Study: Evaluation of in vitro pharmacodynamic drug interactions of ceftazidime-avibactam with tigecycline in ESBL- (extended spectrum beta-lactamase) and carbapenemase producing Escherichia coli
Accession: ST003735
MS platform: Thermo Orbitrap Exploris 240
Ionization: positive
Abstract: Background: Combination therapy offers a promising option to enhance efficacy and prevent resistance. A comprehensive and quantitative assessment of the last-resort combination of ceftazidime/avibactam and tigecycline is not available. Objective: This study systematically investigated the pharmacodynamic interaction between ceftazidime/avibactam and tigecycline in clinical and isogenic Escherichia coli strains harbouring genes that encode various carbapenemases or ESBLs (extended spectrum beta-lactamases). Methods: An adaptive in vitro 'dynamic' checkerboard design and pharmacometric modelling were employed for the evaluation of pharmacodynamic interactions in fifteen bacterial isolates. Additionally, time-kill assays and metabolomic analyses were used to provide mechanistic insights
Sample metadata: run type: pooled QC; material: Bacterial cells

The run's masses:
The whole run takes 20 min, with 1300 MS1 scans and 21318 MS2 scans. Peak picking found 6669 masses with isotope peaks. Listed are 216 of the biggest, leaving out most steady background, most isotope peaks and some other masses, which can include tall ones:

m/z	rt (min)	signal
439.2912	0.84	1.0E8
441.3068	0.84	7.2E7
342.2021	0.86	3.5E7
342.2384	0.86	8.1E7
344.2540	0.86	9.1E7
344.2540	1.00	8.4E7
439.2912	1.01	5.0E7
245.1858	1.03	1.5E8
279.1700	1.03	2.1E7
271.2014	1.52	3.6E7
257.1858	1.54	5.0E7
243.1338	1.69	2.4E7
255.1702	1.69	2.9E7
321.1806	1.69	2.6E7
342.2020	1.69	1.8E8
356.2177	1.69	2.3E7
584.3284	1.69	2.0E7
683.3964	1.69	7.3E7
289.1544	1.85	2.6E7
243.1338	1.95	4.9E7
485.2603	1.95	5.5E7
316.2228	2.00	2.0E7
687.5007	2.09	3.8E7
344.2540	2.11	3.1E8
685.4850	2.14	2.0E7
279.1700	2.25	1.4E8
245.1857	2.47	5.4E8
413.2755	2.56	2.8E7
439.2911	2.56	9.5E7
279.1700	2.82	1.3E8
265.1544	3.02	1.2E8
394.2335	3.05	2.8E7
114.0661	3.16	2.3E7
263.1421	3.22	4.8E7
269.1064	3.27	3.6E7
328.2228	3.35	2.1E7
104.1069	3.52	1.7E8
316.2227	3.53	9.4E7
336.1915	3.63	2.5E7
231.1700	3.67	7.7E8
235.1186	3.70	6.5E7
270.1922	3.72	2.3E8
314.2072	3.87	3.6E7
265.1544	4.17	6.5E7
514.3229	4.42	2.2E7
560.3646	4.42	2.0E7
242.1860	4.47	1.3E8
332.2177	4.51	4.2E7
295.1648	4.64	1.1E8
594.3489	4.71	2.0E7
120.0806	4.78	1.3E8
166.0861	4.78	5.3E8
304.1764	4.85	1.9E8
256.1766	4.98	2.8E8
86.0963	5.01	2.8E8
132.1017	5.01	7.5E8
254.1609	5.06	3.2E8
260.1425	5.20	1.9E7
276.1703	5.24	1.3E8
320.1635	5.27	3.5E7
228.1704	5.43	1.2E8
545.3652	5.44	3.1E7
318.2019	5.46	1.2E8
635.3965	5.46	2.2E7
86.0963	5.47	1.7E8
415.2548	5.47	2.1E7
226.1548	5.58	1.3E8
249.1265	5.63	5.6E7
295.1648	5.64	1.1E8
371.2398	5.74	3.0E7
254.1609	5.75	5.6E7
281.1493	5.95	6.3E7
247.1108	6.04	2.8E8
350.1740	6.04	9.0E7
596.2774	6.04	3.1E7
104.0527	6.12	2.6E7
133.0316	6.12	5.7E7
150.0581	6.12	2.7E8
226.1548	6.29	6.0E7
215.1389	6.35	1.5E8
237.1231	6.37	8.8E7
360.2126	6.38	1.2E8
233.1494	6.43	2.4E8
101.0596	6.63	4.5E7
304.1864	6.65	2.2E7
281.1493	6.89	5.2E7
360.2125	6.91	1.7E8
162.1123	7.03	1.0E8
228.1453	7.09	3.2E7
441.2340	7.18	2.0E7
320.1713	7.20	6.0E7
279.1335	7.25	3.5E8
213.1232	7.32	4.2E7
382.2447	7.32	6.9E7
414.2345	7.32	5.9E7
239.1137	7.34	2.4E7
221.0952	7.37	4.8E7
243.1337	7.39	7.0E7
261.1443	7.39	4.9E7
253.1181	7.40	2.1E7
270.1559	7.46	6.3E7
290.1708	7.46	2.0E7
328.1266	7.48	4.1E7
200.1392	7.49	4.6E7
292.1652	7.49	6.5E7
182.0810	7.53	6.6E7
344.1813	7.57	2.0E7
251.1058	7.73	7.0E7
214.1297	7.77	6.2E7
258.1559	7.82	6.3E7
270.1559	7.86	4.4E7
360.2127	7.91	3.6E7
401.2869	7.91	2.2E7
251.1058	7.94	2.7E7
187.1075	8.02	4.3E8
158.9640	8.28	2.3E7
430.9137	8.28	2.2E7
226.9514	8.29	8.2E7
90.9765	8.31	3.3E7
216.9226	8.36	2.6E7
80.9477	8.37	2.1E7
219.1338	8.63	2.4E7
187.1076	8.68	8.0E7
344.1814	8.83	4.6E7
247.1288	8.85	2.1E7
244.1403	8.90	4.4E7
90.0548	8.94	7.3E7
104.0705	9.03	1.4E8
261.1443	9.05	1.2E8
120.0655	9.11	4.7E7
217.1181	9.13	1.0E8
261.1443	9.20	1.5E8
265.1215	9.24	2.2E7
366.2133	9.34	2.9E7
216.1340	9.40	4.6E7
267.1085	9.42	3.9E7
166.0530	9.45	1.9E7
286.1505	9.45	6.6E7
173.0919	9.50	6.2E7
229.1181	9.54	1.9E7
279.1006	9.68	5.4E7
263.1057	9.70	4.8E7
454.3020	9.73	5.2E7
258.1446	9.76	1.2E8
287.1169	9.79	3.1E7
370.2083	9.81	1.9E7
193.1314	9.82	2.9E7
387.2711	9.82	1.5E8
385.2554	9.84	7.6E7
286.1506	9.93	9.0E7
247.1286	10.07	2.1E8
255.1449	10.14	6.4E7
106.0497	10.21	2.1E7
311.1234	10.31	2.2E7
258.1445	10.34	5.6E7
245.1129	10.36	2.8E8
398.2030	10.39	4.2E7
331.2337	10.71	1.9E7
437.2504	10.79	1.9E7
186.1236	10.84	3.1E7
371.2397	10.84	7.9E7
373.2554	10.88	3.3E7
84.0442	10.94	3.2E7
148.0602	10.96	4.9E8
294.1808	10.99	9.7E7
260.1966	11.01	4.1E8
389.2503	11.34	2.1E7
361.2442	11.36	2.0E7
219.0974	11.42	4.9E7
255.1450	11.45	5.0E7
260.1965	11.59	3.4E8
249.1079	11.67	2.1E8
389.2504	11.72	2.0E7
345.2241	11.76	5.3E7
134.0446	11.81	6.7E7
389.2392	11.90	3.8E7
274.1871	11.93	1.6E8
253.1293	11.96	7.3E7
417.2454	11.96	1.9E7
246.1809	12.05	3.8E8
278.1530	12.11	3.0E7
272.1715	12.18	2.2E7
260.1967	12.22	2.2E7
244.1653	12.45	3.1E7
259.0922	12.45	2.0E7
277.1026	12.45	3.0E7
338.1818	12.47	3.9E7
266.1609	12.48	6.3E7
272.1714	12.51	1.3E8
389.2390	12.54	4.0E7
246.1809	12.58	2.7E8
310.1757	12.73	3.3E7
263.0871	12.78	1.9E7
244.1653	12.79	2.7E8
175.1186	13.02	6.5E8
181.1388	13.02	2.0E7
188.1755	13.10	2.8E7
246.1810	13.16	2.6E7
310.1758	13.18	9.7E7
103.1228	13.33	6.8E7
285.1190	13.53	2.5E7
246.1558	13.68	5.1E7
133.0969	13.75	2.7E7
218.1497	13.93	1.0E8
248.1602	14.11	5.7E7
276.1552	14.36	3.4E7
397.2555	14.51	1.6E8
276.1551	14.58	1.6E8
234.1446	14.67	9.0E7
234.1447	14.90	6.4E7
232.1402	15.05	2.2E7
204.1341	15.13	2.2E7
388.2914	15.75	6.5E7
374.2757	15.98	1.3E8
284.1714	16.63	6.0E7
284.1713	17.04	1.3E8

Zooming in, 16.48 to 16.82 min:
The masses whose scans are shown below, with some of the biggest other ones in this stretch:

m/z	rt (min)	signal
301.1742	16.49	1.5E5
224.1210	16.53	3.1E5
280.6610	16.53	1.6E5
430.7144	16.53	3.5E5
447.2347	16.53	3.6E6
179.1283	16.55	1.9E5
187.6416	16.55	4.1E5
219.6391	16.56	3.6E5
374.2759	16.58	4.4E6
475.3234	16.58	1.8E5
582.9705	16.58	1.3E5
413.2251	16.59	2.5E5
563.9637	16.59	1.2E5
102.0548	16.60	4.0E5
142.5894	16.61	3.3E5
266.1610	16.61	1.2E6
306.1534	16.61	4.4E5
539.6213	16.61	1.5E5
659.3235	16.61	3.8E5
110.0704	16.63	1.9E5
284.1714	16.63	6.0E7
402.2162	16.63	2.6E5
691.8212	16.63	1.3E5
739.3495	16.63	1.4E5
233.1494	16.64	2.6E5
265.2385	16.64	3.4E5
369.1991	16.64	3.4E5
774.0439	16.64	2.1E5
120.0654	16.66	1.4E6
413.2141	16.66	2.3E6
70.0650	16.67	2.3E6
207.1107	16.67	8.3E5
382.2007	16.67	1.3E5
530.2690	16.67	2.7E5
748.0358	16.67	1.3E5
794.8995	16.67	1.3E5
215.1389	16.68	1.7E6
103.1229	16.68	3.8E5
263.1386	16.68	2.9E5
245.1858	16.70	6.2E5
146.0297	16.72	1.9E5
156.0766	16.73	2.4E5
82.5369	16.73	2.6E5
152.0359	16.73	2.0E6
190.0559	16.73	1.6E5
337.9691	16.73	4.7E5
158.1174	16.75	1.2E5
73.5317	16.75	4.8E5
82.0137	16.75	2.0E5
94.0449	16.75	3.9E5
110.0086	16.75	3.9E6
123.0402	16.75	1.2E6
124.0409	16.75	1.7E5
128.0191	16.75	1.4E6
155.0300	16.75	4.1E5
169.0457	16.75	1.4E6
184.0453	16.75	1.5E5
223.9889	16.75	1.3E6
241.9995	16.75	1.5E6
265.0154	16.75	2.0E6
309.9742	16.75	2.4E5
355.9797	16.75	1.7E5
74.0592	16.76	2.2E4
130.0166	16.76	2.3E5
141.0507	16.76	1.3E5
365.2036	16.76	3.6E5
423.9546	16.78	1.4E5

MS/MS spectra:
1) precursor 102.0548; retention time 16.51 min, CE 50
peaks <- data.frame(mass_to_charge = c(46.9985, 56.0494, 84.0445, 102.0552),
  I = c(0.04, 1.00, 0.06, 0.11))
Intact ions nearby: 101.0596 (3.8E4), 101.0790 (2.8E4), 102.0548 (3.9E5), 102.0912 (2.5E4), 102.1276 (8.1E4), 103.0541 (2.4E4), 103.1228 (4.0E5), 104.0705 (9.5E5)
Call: Composition C4H8NO2+; not identified further. Possibly formed in the source.
Fragment ions:
102.0552 precursor
84.0445 C4H6NO+ (H2O lost)
56.0494 C3H6N+ (CH2O2 lost)

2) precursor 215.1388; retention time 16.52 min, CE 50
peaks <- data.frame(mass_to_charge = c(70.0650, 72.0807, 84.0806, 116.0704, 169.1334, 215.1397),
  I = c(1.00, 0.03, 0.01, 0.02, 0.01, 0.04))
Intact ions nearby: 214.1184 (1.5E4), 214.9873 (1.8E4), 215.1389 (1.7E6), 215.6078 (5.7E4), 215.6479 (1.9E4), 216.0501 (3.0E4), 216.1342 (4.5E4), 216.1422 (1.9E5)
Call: [M+H]+, C10H18N2O3, CC(C)C(NC(=O)C1CCCN1)C(=O)O, H-Pro-Val-OH [level 2]. Class: Organic acids and derivatives / Carboxylic acids and derivatives.
Fragment ions:
215.1397 precursor
169.1334 C9H17N2O+ (CH2O2 lost)
116.0704 C5H10NO2+ (piece *NC(C(=O)O)C(C)C)
84.0806 C5H10N+
72.0807 C4H10N+ valine immonium
70.0650 C4H8N+ pyrrolinium (proline/pyrrolidine immonium)

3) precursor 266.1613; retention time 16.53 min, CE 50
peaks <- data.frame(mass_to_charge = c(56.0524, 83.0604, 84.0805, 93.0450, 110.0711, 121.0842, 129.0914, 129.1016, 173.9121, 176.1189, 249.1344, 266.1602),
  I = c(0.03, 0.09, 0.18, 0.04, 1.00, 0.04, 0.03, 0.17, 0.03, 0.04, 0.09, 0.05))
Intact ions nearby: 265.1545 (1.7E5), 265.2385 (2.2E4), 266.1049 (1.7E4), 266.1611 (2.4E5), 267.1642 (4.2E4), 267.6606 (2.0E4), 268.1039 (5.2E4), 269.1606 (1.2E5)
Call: Composition C12H20N5O2+; not identified further. Class: Carboxylic acids and derivatives.
Fragment ions:
266.1602 precursor
249.1344 C12H17N4O2+ (NH3 lost)
129.1016 C6H13N2O+
110.0711 C5H8N3+
84.0805 C5H10N+
83.0604 C4H7N2+

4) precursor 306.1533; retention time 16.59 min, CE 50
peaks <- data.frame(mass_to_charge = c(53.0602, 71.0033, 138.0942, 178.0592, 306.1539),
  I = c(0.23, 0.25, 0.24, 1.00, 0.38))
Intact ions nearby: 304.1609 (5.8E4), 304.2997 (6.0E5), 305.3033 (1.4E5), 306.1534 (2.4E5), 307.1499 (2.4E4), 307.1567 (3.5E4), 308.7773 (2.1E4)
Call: Likely formula C12H21N5O3 ([M+Na]+, ion C12H21N5NaO3+). Another ion of the same compound would help confirm this.
Fragment ions:
306.1539 precursor
178.0592 C6H9N3NaO2+

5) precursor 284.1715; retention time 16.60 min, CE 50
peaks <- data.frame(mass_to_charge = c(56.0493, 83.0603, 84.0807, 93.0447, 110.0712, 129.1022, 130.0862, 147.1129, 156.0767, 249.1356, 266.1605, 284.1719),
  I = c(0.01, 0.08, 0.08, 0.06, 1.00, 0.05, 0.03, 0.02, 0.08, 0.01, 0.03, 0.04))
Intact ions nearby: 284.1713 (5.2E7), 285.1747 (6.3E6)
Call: Comes out with scan 4, and together they fit one molecule, C12H21N5O3, as [M+Na]+ there and [M+H]+ here. [M+H]+ of C12H21N5O3; a weak lead is Histidinyl-Lysine, NCCCCC(NC(=O)C(N)Cc1c[nH]cn1)C(=O)O or something close to it. Class: Carboxylic acids and derivatives.
Candidates for C12H21N5O3 [M+H]+, with the chance of each:
Histidinyl-Lysine, NCCCCC(NC(=O)C(N)Cc1c[nH]cn1)C(=O)O: 33%
lysylhistidine, NCCCCC(N)C(=O)NC(Cc1cnc[nH]1)C(=O)O: 14%
other: 53%
Fragment ions:
284.1719 precursor
156.0767 C6H10N3O2+
129.1022 C6H13N2O+
110.0712 C5H8N3+
93.0447 C5H5N2+
84.0807 C5H10N+
83.0603 C4H7N2+

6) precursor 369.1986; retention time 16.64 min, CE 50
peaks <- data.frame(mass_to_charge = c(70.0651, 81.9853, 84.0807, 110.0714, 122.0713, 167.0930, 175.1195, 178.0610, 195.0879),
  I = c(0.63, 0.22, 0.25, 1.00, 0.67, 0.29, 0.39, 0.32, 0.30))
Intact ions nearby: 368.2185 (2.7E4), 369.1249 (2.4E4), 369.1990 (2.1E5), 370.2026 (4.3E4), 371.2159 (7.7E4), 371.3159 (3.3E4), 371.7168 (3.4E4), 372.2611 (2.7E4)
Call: Likely formula C14H24N8O4 ([M+H]+, ion C14H25N8O4+). Class: Polypeptides.
Candidates for C14H24N8O4 [M+H]+, with the chance of each:
NCC(=O)NC(Cc1cnc[nH]1)C(=O)NC(CCCN=C(N)N)C(=O)O: 43%
NC(N)=NCCCC(NC(=O)CNC(=O)C(N)Cc1cnc[nH]1)C(=O)O: 3%
other: 54%
Fragment ions:
195.0879 C8H11N4O2+
178.0610 C8H8N3O2+
175.1195 C6H15N4O2+
167.0930 C7H11N4O+
122.0713 C6H8N3+
110.0714 C5H8N3+
84.0807 C5H10N+
70.0651 C4H8N+

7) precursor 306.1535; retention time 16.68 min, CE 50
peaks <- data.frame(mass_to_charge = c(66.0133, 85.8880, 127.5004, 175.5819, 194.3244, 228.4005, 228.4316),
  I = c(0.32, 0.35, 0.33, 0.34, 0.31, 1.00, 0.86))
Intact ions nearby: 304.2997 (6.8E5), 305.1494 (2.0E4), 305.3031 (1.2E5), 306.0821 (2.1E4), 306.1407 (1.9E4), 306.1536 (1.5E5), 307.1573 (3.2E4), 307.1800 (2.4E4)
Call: Elutes with scan 5, and together they fit one molecule, C12H21N5O3, as [M+H]+ there and [M+Na]+ here. So this ion is probably C12H21N5NaO3+.

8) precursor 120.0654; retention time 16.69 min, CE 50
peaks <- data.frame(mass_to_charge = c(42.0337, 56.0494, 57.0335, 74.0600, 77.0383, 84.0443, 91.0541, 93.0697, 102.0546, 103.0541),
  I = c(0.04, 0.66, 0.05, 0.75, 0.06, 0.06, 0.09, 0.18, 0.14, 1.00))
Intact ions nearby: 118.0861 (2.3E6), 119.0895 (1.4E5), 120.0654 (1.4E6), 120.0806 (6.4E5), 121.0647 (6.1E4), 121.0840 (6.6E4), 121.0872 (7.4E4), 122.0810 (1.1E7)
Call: Composition C4H10NO3+; not identified further. Class: Carboxylic acids and derivatives.
Fragment ions:
102.0546 C4H8NO2+ (H2O lost)
84.0443 C4H6NO+ (2 H2O lost)
74.0600 C3H8NO+ (CH2O2 lost)
57.0335 C3H5O+ (CH5NO2 lost)
56.0494 C3H6N+ (CH2O2 + H2O lost)

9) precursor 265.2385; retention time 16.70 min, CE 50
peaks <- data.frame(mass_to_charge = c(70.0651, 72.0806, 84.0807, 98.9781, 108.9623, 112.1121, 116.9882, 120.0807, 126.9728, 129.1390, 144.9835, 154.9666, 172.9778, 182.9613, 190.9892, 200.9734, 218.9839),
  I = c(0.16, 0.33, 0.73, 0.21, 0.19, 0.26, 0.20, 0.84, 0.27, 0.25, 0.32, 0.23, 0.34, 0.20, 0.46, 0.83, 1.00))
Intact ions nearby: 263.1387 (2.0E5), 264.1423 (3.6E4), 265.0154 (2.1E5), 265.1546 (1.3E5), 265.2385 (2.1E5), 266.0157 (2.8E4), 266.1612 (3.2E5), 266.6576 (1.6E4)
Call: Tentative composition C15H29N4+. A better scan would help confirm this. Some main peaks are unassigned, so the spectrum may be mixed. The spectrum may be mixed.

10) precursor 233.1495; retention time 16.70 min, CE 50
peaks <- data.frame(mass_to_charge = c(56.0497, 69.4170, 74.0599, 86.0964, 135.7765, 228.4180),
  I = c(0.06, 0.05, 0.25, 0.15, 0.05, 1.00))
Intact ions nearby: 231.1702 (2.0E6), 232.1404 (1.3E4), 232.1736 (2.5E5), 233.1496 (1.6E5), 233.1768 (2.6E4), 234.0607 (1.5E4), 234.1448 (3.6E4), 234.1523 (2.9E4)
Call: Likely formula C10H20N2O4 ([M+H]+, ion C10H21N2O4+). Some main peaks are unassigned, so the spectrum may be mixed.

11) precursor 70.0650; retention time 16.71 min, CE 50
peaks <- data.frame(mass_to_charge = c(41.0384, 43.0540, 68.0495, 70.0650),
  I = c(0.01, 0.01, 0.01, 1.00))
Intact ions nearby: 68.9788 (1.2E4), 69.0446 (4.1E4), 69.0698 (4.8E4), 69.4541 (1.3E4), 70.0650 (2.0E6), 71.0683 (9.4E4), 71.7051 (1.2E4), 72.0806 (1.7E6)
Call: Composition C4H8N+; not identified further.
Fragment ions:
70.0650 precursor
43.0540 C3H7+ (HCN lost)
41.0384 C3H5+ (CH3N lost)

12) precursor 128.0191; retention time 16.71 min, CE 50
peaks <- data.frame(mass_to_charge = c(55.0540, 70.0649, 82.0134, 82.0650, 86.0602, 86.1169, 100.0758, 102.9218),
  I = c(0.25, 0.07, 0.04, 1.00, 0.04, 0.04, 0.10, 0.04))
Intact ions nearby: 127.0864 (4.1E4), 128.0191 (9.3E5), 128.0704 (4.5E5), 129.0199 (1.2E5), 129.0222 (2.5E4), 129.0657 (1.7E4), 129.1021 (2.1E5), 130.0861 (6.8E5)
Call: No annotation.

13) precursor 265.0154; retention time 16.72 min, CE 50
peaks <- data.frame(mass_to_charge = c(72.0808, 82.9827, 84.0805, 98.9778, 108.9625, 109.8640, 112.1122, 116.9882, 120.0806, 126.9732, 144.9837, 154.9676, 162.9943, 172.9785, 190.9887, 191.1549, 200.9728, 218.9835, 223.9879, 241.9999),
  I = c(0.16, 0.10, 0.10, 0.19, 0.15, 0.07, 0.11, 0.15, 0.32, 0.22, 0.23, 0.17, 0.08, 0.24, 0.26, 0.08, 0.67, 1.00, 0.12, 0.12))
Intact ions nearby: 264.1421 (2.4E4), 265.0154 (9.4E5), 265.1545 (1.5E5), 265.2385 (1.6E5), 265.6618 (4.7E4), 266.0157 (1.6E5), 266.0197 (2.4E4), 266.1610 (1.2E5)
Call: Likely inorganic or metal-containing ion.

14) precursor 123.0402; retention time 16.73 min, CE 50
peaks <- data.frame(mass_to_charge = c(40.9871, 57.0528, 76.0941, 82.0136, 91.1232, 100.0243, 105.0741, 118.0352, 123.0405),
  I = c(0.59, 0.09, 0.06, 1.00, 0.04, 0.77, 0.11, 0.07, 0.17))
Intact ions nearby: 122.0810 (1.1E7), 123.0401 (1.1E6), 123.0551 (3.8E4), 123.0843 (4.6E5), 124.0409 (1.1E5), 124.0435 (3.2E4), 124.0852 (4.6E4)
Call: Likely magnesium adduct ion: MgC4H7N2O+.

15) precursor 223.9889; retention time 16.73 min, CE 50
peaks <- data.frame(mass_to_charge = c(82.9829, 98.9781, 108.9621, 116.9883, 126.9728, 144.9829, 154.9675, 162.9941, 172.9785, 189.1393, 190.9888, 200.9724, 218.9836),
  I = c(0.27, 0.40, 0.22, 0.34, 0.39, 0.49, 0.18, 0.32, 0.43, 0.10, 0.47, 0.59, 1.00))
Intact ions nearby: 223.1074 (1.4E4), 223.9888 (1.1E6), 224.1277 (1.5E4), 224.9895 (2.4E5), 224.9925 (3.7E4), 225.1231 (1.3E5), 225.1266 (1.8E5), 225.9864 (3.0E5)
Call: Likely inorganic or metal-containing ion.

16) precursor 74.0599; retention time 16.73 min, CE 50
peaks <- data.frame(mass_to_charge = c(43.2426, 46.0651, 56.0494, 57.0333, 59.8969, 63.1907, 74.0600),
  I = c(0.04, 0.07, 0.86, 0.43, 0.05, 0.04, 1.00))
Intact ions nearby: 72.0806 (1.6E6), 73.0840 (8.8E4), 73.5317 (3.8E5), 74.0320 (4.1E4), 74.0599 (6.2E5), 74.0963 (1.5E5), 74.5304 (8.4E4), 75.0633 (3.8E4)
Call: Likely formula C3H7NO ([M+H]+, ion C3H8NO+).
Candidates for C3H7NO [M+H]+, with the chance of each:
Aminoacetone, CC(=O)CN: 39%
Propanamide, CCC(N)=O: 9%
2-aminoprop-2-en-1-ol, C=C(N)CO: 3%
other: 49%
Fragment ions:
74.0600 precursor
57.0333 C3H5O+ (NH3 lost)
56.0494 C3H6N+ (H2O lost)
46.0651 C2H8N+ (CO lost)

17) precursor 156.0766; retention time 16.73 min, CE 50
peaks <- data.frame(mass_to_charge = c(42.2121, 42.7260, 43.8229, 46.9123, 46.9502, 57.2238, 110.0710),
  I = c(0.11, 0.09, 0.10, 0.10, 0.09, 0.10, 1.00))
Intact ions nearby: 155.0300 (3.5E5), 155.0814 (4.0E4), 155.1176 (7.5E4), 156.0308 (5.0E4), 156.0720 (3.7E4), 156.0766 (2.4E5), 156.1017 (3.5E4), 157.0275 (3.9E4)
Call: Composition C6H10N3O2+; not identified further. Possibly formed in the source.
Fragment ions:
110.0710 C5H8N3+ (CH2O2 lost)

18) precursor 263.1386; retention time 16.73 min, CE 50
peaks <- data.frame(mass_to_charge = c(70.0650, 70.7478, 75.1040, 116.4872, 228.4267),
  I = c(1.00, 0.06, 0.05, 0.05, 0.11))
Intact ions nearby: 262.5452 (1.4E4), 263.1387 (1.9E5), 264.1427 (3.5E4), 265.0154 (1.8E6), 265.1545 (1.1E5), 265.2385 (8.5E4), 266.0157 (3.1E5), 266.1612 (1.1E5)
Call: Likely formula C14H18N2O3 ([M+H]+, ion C14H19N2O3+). A better scan would help confirm this.
Candidates for C14H18N2O3 [M+H]+, with the chance of each:
Prolylyphenylalanine, O=C(O)C(Cc1ccccc1)NC(=O)C1CCCN1: 29%
other: 71%
Fragment ions:
70.0650 C4H8N+

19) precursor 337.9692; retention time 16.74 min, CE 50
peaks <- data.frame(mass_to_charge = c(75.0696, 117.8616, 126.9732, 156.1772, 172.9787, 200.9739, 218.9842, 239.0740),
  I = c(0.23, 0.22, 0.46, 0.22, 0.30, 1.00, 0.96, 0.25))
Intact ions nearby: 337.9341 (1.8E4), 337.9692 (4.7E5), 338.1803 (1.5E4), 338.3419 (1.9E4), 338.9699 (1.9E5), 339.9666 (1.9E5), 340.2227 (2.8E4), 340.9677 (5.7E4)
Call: Likely inorganic or metal-containing ion.

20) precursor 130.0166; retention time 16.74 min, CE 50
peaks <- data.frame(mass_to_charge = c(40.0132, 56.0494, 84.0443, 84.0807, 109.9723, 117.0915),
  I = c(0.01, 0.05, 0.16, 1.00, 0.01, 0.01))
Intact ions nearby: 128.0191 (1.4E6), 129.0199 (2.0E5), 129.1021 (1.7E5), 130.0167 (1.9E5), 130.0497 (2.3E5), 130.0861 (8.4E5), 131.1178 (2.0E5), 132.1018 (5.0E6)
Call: Unknown. The spectrum may be mixed.

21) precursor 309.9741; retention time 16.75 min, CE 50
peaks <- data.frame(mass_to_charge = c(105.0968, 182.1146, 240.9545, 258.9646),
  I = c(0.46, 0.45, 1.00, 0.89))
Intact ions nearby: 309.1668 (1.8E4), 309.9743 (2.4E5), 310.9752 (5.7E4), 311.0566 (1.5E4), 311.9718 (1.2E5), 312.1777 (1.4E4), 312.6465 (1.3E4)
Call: Likely inorganic or metal-containing ion. A better scan would help confirm this.

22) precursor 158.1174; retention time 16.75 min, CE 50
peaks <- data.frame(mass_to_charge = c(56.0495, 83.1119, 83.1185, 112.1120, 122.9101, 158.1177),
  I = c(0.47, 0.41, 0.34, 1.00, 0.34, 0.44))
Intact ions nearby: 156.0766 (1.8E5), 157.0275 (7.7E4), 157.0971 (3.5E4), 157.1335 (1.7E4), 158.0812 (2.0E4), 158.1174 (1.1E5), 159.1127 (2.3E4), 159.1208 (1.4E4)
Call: Likely formula C8H15NO2 ([M+H]+, ion C8H16NO2+). Class: Carboxylic acids and derivatives.
Fragment ions:
158.1177 precursor
112.1120 C7H14N+ (CH2O2 lost)
56.0495 C3H6N+

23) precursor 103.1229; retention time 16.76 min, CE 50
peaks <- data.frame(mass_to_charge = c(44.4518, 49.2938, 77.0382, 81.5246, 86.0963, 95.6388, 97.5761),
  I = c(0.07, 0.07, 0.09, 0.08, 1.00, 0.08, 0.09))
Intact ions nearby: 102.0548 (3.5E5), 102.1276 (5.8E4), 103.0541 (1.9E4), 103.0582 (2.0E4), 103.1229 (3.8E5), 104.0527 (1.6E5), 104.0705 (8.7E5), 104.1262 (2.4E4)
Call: Likely Cadaverine, NCCCCCN (C5H14N2, [M+H]+).
Candidates for C5H14N2 [M+H]+, with the chance of each:
Cadaverine, NCCCCCN: 86%
other: 14%
Fragment ions:
86.0963 C5H12N+ (NH3 lost)

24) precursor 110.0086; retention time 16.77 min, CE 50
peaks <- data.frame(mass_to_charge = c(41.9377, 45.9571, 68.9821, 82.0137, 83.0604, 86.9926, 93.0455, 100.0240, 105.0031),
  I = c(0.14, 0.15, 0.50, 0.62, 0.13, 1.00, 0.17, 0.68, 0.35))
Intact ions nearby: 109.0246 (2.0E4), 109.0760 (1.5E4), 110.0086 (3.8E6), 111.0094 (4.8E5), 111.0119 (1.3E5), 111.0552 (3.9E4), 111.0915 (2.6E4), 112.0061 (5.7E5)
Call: Likely magnesium adduct ion: MgC3H4NO2+.

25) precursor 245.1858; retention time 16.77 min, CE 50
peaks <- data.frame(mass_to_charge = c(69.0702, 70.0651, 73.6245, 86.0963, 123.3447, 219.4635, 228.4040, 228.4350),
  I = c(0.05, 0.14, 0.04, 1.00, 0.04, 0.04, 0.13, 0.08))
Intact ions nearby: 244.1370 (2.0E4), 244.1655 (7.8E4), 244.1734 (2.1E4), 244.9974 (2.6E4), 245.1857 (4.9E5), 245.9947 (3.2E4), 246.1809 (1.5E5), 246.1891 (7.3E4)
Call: [M+H]+ of C12H24N2O3; a weak lead is H-Leu-Ile-OH, CCC(C)C(NC(=O)C(N)CC(C)C)C(=O)O or something close to it. Class: Carboxylic acids and derivatives.
Fragment ions:
86.0963 C5H12N+
70.0651 C4H8N+
69.0702 C5H9+

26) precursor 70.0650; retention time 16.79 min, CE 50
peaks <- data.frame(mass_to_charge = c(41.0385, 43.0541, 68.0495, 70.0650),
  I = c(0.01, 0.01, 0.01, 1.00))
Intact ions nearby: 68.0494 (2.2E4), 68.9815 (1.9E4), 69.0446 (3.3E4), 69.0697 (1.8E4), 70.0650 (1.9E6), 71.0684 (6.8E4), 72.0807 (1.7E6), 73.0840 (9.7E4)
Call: Composition C4H8N+; not identified further.
Fragment ions:
70.0650 precursor
43.0541 C3H7+ (HCN lost)
41.0385 C3H5+ (CH3N lost)

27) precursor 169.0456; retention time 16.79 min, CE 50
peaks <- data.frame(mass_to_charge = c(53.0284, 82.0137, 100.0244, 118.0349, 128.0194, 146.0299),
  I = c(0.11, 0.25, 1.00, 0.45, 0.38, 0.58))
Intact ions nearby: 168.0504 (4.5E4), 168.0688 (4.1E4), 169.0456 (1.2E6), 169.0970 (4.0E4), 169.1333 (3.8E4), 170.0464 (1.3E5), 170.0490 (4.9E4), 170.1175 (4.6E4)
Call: Likely magnesium adduct ion: MgC5H9N2O3+.

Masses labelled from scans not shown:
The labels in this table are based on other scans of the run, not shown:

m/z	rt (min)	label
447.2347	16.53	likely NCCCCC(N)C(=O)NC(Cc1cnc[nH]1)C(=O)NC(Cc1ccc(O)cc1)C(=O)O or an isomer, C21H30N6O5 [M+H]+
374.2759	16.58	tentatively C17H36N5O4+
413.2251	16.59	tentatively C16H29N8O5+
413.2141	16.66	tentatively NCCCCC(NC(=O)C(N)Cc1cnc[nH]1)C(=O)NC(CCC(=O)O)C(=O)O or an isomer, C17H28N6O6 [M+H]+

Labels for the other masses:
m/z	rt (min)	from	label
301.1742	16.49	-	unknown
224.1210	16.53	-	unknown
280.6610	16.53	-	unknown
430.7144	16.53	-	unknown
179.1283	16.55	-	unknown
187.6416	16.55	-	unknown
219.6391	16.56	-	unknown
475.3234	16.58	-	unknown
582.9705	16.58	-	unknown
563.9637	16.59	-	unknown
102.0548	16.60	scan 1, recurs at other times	C4H8NO2+ (perhaps background, or a peak's tail)
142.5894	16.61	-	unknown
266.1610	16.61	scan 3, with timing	probably [M+H-H2O]+ of the molecule that gives 284.1714 (tentatively Histidinyl-Lysine or an isomer)
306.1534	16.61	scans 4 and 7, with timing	probably [M+Na]+ of the molecule that gives 284.1714 (tentatively Histidinyl-Lysine or an isomer)
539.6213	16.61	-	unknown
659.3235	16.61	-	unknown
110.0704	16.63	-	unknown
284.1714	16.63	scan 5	tentatively Histidinyl-Lysine or an isomer, C12H21N5O3 [M+H]+
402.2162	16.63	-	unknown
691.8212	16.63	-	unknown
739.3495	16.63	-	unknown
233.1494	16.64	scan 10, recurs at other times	probably C10H20N2O4 [M+H]+ (the spectrum may be mixed) (perhaps background, or a peak's tail)
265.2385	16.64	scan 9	tentatively C15H29N4+ (the spectrum may be mixed)
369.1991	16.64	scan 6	probably C14H24N8O4 [M+H]+
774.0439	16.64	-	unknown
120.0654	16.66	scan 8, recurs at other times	C4H10NO3+ (perhaps background, or a peak's tail)
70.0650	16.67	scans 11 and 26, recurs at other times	C4H8N+ (perhaps background, or a peak's tail)
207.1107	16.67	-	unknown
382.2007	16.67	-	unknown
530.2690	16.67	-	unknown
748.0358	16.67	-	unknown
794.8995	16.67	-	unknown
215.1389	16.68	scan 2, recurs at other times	putatively H-Pro-Val-OH, C10H18N2O3 [M+H]+ (perhaps background, or a peak's tail)
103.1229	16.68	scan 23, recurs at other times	likely Cadaverine, C5H14N2 [M+H]+ (perhaps background, or a peak's tail)
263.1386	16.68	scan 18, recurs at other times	probably C14H18N2O3 [M+H]+ (perhaps background, or a peak's tail)
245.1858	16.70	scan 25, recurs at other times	tentatively H-Leu-Ile-OH or an isomer, C12H24N2O3 [M+H]+ (perhaps background, or a peak's tail)
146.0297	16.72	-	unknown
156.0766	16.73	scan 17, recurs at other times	C6H10N3O2+ (perhaps background, or a peak's tail)
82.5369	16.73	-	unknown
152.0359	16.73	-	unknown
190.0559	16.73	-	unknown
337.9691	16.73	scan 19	probably an inorganic or metal-containing ion
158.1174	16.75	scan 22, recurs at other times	probably C8H15NO2 [M+H]+ (perhaps background, or a peak's tail)
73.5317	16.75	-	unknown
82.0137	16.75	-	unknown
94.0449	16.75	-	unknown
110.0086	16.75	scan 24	probably a magnesium adduct ion
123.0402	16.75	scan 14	probably a magnesium adduct ion
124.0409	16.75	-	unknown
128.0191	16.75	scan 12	unknown
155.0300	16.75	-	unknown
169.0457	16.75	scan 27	probably a magnesium adduct ion
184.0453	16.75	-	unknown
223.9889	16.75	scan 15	probably an inorganic or metal-containing ion
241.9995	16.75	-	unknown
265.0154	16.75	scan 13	probably an inorganic or metal-containing ion
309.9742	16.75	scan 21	probably an inorganic or metal-containing ion
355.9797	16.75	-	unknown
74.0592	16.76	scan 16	probably C3H7NO [M+H]+
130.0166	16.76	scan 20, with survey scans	probably an isotope peak of 128.0191
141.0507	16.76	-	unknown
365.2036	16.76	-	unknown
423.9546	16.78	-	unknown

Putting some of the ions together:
- At 16.63 min, 3 masses probably come from one molecule, tentatively Histidinyl-Lysine or an isomer (C12H21N5O3): 284.1714 [M+H]+, 306.1534 [M+Na]+ and 266.1610 [M+H-H2O]+.